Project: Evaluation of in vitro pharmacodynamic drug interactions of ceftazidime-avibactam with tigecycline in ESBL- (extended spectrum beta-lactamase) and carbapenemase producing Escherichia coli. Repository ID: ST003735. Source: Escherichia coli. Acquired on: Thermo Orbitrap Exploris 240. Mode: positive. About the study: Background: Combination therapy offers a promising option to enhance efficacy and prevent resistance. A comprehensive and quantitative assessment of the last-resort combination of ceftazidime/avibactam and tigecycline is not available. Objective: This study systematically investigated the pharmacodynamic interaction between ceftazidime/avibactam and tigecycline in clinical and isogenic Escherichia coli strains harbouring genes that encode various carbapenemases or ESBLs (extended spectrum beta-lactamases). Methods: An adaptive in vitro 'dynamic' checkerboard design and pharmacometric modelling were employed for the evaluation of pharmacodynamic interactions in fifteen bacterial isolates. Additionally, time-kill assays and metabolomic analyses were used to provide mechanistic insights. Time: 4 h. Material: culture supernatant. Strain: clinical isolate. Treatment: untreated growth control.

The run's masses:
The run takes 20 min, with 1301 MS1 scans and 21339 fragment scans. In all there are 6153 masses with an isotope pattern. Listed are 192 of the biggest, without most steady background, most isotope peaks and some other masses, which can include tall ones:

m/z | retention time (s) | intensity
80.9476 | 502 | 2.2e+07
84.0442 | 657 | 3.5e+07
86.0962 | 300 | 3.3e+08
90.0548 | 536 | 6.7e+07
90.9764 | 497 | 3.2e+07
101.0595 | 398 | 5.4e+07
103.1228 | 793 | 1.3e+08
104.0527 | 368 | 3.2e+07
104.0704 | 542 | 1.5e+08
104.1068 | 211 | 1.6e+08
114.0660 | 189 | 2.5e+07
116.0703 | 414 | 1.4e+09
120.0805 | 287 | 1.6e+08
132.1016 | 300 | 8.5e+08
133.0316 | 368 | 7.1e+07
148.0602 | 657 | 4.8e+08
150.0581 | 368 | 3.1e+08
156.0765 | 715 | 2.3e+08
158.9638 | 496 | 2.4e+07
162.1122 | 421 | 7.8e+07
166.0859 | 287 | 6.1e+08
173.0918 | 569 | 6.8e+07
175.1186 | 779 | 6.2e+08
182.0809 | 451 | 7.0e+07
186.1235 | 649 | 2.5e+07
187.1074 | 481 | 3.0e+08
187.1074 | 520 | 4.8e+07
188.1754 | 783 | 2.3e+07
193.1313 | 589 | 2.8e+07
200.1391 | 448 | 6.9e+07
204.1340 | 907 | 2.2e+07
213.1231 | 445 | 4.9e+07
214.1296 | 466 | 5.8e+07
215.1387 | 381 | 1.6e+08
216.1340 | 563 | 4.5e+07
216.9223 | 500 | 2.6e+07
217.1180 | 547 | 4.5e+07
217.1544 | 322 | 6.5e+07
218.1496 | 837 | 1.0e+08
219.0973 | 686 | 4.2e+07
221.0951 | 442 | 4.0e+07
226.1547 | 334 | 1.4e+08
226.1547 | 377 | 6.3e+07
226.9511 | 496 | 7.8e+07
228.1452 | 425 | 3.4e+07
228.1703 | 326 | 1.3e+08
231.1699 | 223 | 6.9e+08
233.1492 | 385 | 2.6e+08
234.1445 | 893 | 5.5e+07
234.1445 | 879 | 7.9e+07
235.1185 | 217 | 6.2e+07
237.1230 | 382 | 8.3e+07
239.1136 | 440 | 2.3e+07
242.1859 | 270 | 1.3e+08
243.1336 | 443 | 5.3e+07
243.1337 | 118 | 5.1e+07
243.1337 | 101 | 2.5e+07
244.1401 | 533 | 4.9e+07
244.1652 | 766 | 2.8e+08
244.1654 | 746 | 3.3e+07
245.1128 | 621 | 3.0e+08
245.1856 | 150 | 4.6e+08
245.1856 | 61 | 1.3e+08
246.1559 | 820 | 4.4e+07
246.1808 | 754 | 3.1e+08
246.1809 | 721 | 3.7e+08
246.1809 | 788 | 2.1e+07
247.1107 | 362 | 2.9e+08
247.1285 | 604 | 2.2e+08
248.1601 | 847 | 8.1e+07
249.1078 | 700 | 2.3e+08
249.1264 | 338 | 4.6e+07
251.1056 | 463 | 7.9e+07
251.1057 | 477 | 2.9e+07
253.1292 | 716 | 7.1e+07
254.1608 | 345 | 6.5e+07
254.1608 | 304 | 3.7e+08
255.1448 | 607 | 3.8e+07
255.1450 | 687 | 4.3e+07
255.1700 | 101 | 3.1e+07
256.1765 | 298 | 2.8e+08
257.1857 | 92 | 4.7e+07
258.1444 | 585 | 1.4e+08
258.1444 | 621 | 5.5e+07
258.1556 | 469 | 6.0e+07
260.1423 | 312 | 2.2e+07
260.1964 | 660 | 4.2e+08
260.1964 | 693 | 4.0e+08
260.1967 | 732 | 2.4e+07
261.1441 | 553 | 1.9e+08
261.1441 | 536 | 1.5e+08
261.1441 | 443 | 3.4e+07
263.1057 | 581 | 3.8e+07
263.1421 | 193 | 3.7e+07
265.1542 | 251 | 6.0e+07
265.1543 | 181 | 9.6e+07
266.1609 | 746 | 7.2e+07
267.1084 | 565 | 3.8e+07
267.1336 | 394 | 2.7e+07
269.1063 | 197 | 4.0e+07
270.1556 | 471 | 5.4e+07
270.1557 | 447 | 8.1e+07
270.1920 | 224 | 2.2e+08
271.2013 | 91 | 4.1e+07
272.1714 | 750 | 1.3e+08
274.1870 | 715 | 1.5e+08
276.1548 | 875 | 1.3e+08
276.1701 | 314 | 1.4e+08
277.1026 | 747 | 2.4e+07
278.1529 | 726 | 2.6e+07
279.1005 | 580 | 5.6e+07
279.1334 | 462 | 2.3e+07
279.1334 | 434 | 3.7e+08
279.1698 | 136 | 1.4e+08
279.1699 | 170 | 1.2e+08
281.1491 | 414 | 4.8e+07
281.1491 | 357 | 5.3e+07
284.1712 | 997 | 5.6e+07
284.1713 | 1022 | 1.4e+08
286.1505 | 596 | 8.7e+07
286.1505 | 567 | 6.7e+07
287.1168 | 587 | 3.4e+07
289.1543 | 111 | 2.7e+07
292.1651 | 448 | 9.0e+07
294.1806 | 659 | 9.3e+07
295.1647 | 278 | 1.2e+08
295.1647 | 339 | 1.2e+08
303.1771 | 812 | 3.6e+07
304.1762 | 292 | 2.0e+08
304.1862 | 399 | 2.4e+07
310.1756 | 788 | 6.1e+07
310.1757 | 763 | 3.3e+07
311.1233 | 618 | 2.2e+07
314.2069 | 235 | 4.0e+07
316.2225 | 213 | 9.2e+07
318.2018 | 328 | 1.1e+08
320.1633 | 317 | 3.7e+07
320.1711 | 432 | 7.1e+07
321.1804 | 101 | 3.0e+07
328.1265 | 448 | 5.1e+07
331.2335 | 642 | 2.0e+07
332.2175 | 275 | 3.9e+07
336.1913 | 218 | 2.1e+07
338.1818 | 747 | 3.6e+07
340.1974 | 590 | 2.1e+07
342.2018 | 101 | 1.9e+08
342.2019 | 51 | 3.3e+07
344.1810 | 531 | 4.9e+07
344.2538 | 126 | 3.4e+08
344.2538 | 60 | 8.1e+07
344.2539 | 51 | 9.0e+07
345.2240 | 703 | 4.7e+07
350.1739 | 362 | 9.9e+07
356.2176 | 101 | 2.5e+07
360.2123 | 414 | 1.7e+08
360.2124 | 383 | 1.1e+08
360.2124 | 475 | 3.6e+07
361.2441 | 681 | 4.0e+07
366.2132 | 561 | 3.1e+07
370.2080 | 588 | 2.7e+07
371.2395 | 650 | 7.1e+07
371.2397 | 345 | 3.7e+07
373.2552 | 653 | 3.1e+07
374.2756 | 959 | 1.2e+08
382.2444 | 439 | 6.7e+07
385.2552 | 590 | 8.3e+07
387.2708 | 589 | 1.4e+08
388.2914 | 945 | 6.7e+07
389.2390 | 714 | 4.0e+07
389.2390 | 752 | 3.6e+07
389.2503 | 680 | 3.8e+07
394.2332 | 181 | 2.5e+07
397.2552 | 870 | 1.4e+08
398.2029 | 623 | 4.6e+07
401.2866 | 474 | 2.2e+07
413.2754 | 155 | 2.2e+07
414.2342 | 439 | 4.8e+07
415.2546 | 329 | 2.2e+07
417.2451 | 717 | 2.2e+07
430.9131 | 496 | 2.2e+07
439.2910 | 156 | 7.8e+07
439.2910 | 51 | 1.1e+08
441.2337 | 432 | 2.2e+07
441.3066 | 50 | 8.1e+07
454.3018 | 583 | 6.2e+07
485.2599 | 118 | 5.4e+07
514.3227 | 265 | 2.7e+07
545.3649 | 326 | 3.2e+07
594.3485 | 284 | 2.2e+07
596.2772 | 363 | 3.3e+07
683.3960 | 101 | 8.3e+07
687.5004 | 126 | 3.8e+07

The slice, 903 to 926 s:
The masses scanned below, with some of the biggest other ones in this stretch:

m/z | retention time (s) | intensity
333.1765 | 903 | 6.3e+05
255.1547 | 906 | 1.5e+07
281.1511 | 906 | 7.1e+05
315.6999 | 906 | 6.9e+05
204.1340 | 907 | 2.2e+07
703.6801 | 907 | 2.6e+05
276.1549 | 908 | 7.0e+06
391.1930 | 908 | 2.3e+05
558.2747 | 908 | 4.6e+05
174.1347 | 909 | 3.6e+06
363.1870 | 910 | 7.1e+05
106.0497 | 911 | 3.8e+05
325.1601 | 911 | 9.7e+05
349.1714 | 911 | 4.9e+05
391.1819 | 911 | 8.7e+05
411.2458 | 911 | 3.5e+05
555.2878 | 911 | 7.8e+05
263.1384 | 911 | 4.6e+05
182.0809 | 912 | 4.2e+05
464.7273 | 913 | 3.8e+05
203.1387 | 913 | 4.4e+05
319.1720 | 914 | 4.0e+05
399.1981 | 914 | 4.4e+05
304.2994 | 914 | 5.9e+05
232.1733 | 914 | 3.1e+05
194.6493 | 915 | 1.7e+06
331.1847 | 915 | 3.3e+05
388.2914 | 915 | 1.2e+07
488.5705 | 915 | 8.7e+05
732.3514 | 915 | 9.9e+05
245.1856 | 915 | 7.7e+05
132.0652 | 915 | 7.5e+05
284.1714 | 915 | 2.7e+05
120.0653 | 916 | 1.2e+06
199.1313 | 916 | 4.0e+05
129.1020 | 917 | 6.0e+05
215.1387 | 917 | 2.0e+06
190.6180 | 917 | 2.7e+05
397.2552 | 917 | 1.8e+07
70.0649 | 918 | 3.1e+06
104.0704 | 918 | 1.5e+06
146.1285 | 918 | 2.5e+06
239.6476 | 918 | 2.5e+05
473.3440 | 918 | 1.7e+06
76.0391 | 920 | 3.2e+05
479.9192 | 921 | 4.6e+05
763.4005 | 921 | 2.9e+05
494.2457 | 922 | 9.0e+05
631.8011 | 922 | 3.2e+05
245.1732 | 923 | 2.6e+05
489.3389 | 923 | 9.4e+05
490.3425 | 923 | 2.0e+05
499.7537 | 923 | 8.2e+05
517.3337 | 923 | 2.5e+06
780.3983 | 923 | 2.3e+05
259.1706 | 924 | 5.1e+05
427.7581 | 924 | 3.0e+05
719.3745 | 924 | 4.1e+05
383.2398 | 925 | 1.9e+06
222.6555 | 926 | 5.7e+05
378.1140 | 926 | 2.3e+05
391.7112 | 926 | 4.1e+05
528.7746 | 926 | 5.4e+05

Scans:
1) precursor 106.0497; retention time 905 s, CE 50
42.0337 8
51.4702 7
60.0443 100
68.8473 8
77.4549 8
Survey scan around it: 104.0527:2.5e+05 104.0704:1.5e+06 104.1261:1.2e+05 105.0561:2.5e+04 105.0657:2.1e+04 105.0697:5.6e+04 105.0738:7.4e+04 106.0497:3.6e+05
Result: Tentatively SERINE, NC(CO)C(=O)O (C3H7NO3, [M+H]+). Estimated probability 0.51.
Ranked candidates for C3H7NO3 [M+H]+:
- SERINE, NC(CO)C(=O)O, p=0.51
- none of these, p=0.49
Fragment ions:
- 60.0443 C2H6NO+ (loss of CH2O2)
- 42.0337 C2H4N+ (loss of CH2O2 + H2O)

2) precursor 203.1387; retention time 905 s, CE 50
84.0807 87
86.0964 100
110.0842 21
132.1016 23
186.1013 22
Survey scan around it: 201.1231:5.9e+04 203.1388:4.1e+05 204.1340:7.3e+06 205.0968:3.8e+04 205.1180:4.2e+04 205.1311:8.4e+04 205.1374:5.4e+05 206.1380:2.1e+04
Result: Ion C9H19N2O3+, likely [M+H]+ of C9H18N2O3; structure open. Estimated probability 0.74.
Fragment ions:
- 132.1016 C6H14NO2+ (loss of C3H5NO)
- 86.0964 C5H12N+
- 84.0807 C5H10N+

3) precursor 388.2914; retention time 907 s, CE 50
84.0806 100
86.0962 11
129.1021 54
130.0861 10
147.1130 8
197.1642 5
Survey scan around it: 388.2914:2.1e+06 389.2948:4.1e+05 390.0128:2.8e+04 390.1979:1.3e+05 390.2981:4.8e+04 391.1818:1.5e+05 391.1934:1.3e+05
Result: Ion C18H38N5O4+, likely [M+H]+ of C18H37N5O4; structure open. Estimated probability 0.99.
Ranked candidates for C18H37N5O4 [M+H]+:
- lysylleucyllysine, CC(C)CC(NC(=O)C(N)CCCCN)C(=O)NC(CCCCN)C(=O)O, p=0.13
- leucyllysyllysine, CC(C)CC(N)C(=O)NC(CCCCN)C(=O)NC(CCCCN)C(=O)O, p=0.04
- lysylisoleucyllysine, CCC(C)C(NC(=O)C(N)CCCCN)C(=O)NC(CCCCN)C(=O)O, p=0.04
- none of these, p=0.79
Fragment ions:
- 197.1642 C11H21N2O+
- 147.1130 C6H15N2O2+
- 130.0861 C6H12NO2+
- 129.1021 C6H13N2O+
- 86.0962 C5H12N+
- 84.0806 C5H10N+

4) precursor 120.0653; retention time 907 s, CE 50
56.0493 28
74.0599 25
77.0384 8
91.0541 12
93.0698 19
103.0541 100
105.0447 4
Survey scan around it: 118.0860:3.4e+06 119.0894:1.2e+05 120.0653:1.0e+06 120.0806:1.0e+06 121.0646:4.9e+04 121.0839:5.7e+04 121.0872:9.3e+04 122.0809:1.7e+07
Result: Composition C4H10NO3+; not identified further. The spectrum may be mixed.

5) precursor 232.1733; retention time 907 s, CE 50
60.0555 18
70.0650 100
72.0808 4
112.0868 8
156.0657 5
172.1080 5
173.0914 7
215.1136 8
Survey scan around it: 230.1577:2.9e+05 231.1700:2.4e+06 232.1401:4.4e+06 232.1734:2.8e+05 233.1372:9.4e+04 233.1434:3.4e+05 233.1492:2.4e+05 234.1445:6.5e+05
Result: Ion C11H23N2O3+, likely [M+H]+ of C11H22N2O3; structure open. Estimated probability 0.81. Class: Carboxylic acids and derivatives. The selected precursor is its M+1 isotope peak. The spectrum may be mixed.

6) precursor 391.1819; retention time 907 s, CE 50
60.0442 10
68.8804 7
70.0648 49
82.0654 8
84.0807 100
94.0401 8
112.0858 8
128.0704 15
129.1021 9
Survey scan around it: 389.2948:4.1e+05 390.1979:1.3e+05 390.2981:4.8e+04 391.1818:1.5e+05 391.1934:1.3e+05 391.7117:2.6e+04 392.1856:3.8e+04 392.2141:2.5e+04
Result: Ion C15H27N4O8+, likely [M+H]+ of C15H26N4O8; structure open. Estimated probability 0.95.
Ranked candidates for C15H26N4O8 [M+H]+:
- Lys-Asp-Glu, NCCCCC(N)C(=O)NC(CC(=O)O)C(=O)NC(CCC(=O)O)C(=O)O, p=0.14
- Lys-Glu-Asp, NCCCCC(N)C(=O)NC(CCC(=O)O)C(=O)NC(CC(=O)O)C(=O)O, p=0.06
- none of these, p=0.80
Fragment ions:
- 129.1021 C6H13N2O+
- 128.0704 C6H10NO2+
- 94.0401 C4H4N3+
- 84.0807 C5H10N+
- 82.0654 C5H8N+
- 70.0648 C4H8N+
- 60.0442 C2H6NO+

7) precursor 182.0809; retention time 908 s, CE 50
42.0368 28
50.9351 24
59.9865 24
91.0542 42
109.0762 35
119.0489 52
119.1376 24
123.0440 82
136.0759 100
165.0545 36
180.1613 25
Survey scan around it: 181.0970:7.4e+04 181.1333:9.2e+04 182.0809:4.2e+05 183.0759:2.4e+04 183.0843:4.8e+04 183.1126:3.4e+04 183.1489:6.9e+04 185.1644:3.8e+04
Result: Likely Tyrosine, NC(Cc1ccc(O)cc1)C(=O)O (C9H11NO3, [M+H]+). Estimated probability 0.90. Class: Carboxylic acids and derivatives.
Ranked candidates for C9H11NO3 [M+H]+:
- Tyrosine, NC(Cc1ccc(O)cc1)C(=O)O, p=0.90
- none of these, p=0.10
Fragment ions:
- 165.0545 C9H9O3+ (loss of NH3)
- 136.0759 C8H10NO+ tyrosine immonium
- 123.0440 C7H7O2+ (loss of C2H5NO)
- 119.0489 C8H7O+ (loss of CH5NO2)
- 91.0542 C7H7+ benzyl/tropylium

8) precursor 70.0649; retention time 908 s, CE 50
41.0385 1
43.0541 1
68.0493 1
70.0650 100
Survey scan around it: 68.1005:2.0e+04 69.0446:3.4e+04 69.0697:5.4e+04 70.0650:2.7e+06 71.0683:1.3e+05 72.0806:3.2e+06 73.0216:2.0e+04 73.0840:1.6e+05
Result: Composition C4H8N+; not identified further. Estimated probability 0.99.
Fragment ions:
- 70.0650 C4H8N+ precursor
- 43.0541 C3H7+ (loss of HCN)
- 41.0385 C3H5+ (loss of CH3N)

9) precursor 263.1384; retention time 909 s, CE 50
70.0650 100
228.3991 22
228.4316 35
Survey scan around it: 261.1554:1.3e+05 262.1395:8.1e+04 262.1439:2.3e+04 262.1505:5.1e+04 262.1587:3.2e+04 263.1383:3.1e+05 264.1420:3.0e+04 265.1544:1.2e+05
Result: Ion C14H19N2O3+, likely [M+H]+ of C14H18N2O3; structure open. Estimated probability 0.75.
Fragment ions:
- 70.0650 C4H8N+

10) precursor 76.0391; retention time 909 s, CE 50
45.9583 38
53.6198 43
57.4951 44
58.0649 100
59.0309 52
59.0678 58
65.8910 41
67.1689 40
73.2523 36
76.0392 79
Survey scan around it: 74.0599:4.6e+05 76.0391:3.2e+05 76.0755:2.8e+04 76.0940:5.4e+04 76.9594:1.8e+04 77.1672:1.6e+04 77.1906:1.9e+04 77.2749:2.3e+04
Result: Best ion formula, uncertain: C2H6NO2+. A better scan would help confirm this. Some main peaks are unassigned, so the spectrum may be mixed.

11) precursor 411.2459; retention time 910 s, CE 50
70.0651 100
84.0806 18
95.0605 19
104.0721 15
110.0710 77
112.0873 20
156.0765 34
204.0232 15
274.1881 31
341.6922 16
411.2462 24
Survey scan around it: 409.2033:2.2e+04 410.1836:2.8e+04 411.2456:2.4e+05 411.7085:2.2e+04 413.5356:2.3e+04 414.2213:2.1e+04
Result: Tentatively CC(C)C(NC(=O)C(N)CCCN=C(N)N)C(=O)NC(Cc1cnc[nH]1)C(=O)O or a related isomer (C17H30N8O4, [M+H]+). Estimated probability 0.64.
Fragment ions:
- 411.2462 C17H31N8O4+ precursor
- 156.0765 C6H10N3O2+
- 112.0873 C5H10N3+
- 110.0710 C5H8N3+
- 95.0605 C5H7N2+
- 84.0806 C5H10N+
- 70.0651 C4H8N+

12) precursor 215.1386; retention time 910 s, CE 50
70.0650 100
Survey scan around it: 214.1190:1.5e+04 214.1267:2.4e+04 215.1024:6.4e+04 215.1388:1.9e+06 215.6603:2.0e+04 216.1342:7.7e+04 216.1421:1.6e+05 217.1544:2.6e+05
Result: [M+H]+ of C10H18N2O3; probably H-Pro-Val-OH, CC(C)C(NC(=O)C1CCCN1)C(=O)O or a near isomer. Estimated probability 0.78.
Fragment ions:
- 70.0650 C4H8N+

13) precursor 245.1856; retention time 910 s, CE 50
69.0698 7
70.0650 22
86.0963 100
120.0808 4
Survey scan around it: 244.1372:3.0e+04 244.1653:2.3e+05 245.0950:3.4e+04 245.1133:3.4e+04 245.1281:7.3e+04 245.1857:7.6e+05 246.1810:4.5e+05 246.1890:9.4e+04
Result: Tentatively H-Leu-Ile-OH, CCC(C)C(NC(=O)C(N)CC(C)C)C(=O)O or a related isomer (C12H24N2O3, [M+H]+). Estimated probability 0.58. Class: Carboxylic acids and derivatives.
Fragment ions:
- 120.0808 C8H10N+
- 86.0963 C5H12N+
- 70.0650 C4H8N+
- 69.0698 C5H9+

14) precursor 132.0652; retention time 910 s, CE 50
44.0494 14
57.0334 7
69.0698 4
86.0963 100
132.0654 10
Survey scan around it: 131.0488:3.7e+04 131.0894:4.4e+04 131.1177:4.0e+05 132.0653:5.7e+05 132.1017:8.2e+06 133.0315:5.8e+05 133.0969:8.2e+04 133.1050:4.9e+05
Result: Composition C5H10NO3+; not identified further. Some main peaks are unassigned, so the spectrum may be mixed. The spectrum may be mixed.

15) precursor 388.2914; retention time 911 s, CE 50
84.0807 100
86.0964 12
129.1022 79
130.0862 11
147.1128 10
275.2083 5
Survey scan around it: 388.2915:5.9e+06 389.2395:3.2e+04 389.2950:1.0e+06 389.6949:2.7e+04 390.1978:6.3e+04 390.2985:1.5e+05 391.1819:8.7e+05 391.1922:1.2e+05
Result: Ion C18H38N5O4+, likely [M+H]+ of C18H37N5O4; structure open. Estimated probability 0.99.
Ranked candidates for C18H37N5O4 [M+H]+:
- lysylleucyllysine, CC(C)CC(NC(=O)C(N)CCCCN)C(=O)NC(CCCCN)C(=O)O, p=0.13
- leucyllysyllysine, CC(C)CC(N)C(=O)NC(CCCCN)C(=O)NC(CCCCN)C(=O)O, p=0.04
- lysylisoleucyllysine, CCC(C)C(NC(=O)C(N)CCCCN)C(=O)NC(CCCCN)C(=O)O, p=0.04
- none of these, p=0.79
Fragment ions:
- 275.2083 C12H27N4O3+
- 147.1128 C6H15N2O2+
- 130.0862 C6H12NO2+
- 129.1022 C6H13N2O+
- 86.0964 C5H12N+
- 84.0807 C5H10N+

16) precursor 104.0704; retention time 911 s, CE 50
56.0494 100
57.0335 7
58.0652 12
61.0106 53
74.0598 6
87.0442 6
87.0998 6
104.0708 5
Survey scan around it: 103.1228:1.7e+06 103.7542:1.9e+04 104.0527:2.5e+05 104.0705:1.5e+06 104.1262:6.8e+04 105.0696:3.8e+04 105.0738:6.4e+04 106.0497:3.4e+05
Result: Ion C4H10NO2+, likely [M+H]+ of C4H9NO2; structure open. Estimated probability 0.86.
Ranked candidates for C4H9NO2 [M+H]+:
- (3-aminooxetan-3-yl)methanol, NC1(CO)COC1, p=0.11
- none of these, p=0.89
Fragment ions:
- 104.0708 C4H10NO2+ precursor
- 87.0442 C4H7O2+ (loss of NH3)
- 74.0598 C3H8NO+ (loss of CH2O)
- 58.0652 C3H8N+ (loss of CH2O2)
- 57.0335 C3H5O+ (loss of CH5NO)
- 56.0494 C3H6N+ (loss of CH4O2)

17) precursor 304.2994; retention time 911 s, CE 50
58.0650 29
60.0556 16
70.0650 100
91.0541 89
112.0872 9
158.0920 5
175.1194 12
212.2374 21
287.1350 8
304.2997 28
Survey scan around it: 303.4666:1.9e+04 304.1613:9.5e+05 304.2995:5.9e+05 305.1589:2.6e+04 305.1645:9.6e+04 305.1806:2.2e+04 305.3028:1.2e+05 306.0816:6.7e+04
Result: Tentatively Benzododecinium, CCCCCCCCCCCC[N+](C)(C)Cc1ccccc1 or a related isomer (C21H38N, [M]+). This spectrum alone may not be enough to confirm it. Estimated probability 0.50. The spectrum may be mixed.
Fragment ions:
- 304.2997 C21H38N+ precursor
- 212.2374 C14H30N+ (loss of C7H8)
- 91.0541 C7H7+
- 70.0650 C4H8N+
- 58.0650 C3H8N+

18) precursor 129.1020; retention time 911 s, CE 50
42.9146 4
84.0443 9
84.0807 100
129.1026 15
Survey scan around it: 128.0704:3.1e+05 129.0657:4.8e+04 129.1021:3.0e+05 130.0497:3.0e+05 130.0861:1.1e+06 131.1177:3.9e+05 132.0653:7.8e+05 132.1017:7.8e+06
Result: Ion C6H13N2O+, likely [M+H]+ of C6H12N2O; structure open. Estimated probability 0.85. Class: Carboxylic acids and derivatives.
Fragment ions:
- 129.1026 C6H13N2O+ precursor
- 84.0807 C5H10N+ (loss of CH3NO)
- 84.0443 C4H6NO+ (loss of C2H7N)

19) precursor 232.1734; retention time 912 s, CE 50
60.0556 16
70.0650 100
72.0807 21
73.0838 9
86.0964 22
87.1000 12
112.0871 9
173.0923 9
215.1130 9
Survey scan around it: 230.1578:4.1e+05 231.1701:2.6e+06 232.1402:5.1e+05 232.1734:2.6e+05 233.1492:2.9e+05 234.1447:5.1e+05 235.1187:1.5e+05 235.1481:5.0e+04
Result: Ion C11H23N2O3+, likely [M+H]+ of C11H22N2O3; structure open. The selected precursor is its M+1 isotope peak. Estimated probability 0.81. The spectrum may be mixed.

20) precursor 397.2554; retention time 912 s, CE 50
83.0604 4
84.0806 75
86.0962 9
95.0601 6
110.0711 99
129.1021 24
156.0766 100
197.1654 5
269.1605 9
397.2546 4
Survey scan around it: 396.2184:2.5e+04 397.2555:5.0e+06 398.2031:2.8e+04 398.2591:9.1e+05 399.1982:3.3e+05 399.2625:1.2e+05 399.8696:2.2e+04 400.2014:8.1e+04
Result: Tentatively CC(C)CC(NC(=O)C(Cc1cnc[nH]1)NC(=O)C(N)CCCCN)C(=O)O or a related isomer (C18H32N6O4, [M+H]+). Estimated probability 0.53.
Fragment ions:
- 397.2546 C18H33N6O4+ precursor
- 269.1605 C12H21N4O3+
- 197.1654 C11H21N2O+
- 156.0766 C6H10N3O2+
- 129.1021 C6H13N2O+
- 110.0711 C5H8N3+
- 95.0601 C5H7N2+
- 86.0962 C5H12N+
- 84.0806 C5H10N+
- 83.0604 C4H7N2+

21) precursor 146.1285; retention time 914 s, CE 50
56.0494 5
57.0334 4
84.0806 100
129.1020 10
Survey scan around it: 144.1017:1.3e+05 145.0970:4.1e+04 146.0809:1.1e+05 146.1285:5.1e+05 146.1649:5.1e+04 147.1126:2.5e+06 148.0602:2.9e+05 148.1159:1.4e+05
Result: Tentatively Lysinamide, NCCCCC(N)C(N)=O (C6H15N3O, [M+H]+). Estimated probability 0.67. Class: Carboxylic acids and derivatives.
Ranked candidates for C6H15N3O [M+H]+:
- Lysinamide, NCCCCC(N)C(N)=O, p=0.67
- none of these, p=0.33
Fragment ions:
- 129.1020 C6H13N2O+ (loss of NH3)
- 84.0806 C5H10N+ (loss of CH6N2O)
- 57.0334 C3H5O+ (loss of C3H11N3)
- 56.0494 C3H6N+ (loss of C3H10N2O)

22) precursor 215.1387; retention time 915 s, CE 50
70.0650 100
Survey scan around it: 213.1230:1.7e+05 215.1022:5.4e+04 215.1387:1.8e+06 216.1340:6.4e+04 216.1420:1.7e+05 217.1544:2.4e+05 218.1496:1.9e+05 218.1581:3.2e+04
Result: [M+H]+ of C10H18N2O3; probably H-Pro-Val-OH, CC(C)C(NC(=O)C1CCCN1)C(=O)O or a near isomer. Estimated probability 0.78. Class: Carboxylic acids and derivatives.
Fragment ions:
- 70.0650 C4H8N+

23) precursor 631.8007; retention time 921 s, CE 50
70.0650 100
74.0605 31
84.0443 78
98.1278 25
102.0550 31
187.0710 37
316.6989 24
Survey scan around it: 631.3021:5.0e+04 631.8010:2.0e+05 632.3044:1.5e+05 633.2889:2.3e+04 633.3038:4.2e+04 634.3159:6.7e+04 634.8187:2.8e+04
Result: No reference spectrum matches. Formula: undetermined. Fragments with one fitting formula: 102.0550 C4H8NO2+, 84.0443 C4H6NO+, 70.0650 C4H8N+.

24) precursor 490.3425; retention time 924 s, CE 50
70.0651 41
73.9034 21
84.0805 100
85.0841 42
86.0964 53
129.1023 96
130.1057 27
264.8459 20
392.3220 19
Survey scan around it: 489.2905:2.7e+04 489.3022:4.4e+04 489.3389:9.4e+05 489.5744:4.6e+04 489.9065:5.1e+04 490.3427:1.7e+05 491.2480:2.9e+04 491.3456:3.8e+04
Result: Ion C22H45N6O6+, likely [M+H]+ of C22H44N6O6; structure open. The selected precursor is its M+1 isotope peak. Estimated probability 0.83.

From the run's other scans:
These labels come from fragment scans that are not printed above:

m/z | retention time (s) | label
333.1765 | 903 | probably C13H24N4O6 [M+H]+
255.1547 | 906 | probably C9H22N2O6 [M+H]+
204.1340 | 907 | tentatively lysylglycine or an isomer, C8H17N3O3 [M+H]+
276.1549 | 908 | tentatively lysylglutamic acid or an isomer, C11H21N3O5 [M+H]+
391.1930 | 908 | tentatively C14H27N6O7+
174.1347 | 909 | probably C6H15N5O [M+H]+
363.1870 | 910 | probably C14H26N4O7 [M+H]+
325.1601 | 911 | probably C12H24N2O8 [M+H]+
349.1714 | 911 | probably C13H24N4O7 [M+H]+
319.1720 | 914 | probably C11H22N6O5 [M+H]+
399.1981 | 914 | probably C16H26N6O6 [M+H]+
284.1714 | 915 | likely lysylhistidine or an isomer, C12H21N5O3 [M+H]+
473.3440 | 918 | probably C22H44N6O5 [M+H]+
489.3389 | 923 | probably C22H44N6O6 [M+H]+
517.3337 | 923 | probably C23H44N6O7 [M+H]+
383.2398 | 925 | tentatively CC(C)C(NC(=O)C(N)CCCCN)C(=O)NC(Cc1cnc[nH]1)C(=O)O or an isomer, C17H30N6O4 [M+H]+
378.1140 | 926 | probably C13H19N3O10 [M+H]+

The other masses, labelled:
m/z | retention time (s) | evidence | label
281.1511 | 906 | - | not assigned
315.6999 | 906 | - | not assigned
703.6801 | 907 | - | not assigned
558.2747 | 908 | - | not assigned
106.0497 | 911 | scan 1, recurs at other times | tentatively SERINE, C3H7NO3 [M+H]+ (perhaps background, or a peak's tail)
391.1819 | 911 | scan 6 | probably C15H26N4O8 [M+H]+
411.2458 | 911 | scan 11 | tentatively CC(C)C(NC(=O)C(N)CCCN=C(N)N)C(=O)NC(Cc1cnc[nH]1)C(=O)O or an isomer, C17H30N8O4 [M+H]+
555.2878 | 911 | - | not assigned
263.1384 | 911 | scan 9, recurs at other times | probably C14H18N2O3 [M+H]+ (perhaps background, or a peak's tail)
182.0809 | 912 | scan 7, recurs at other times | likely Tyrosine, C9H11NO3 [M+H]+ (perhaps background, or a peak's tail)
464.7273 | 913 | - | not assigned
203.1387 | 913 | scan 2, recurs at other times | probably C9H18N2O3 [M+H]+ (perhaps background, or a peak's tail)
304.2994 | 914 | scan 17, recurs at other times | tentatively Benzododecinium or an isomer, C21H38N [M]+ (the spectrum may be mixed), usually a lab contaminant (perhaps background, or a peak's tail)
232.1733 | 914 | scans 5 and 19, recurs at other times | perhaps an isotope peak of C11H23N2O3+ (perhaps background, or a peak's tail)
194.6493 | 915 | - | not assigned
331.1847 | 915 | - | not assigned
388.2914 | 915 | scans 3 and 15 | probably C18H37N5O4 [M+H]+
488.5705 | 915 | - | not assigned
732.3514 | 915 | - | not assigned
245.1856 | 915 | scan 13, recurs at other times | tentatively H-Leu-Ile-OH or an isomer, C12H24N2O3 [M+H]+ (perhaps background, or a peak's tail)
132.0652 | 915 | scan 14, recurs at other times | probably C5H10NO3+ (the spectrum may be mixed) (perhaps background, or a peak's tail)
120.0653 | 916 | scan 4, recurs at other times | probably C4H10NO3+ (the spectrum may be mixed) (perhaps background, or a peak's tail)
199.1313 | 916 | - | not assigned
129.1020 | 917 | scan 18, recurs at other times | probably C6H12N2O [M+H]+ (perhaps background, or a peak's tail)
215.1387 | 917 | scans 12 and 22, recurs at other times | likely H-Pro-Val-OH or an isomer, C10H18N2O3 [M+H]+ (perhaps background, or a peak's tail)
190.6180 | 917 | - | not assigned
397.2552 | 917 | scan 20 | tentatively CC(C)CC(NC(=O)C(Cc1cnc[nH]1)NC(=O)C(N)CCCCN)C(=O)O or an isomer, C18H32N6O4 [M+H]+
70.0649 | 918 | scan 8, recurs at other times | C4H8N+ (perhaps background, or a peak's tail)
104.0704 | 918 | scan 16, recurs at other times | probably C4H9NO2 [M+H]+ (perhaps background, or a peak's tail)
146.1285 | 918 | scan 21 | tentatively Lysinamide, C6H15N3O [M+H]+
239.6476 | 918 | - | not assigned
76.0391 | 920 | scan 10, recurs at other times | tentatively C2H6NO2+ (the spectrum may be mixed) (perhaps background, or a peak's tail)
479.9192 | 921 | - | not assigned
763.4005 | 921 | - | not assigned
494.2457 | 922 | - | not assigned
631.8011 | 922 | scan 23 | not assigned
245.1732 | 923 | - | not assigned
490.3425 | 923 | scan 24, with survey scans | probably an isotope peak of 489.3389
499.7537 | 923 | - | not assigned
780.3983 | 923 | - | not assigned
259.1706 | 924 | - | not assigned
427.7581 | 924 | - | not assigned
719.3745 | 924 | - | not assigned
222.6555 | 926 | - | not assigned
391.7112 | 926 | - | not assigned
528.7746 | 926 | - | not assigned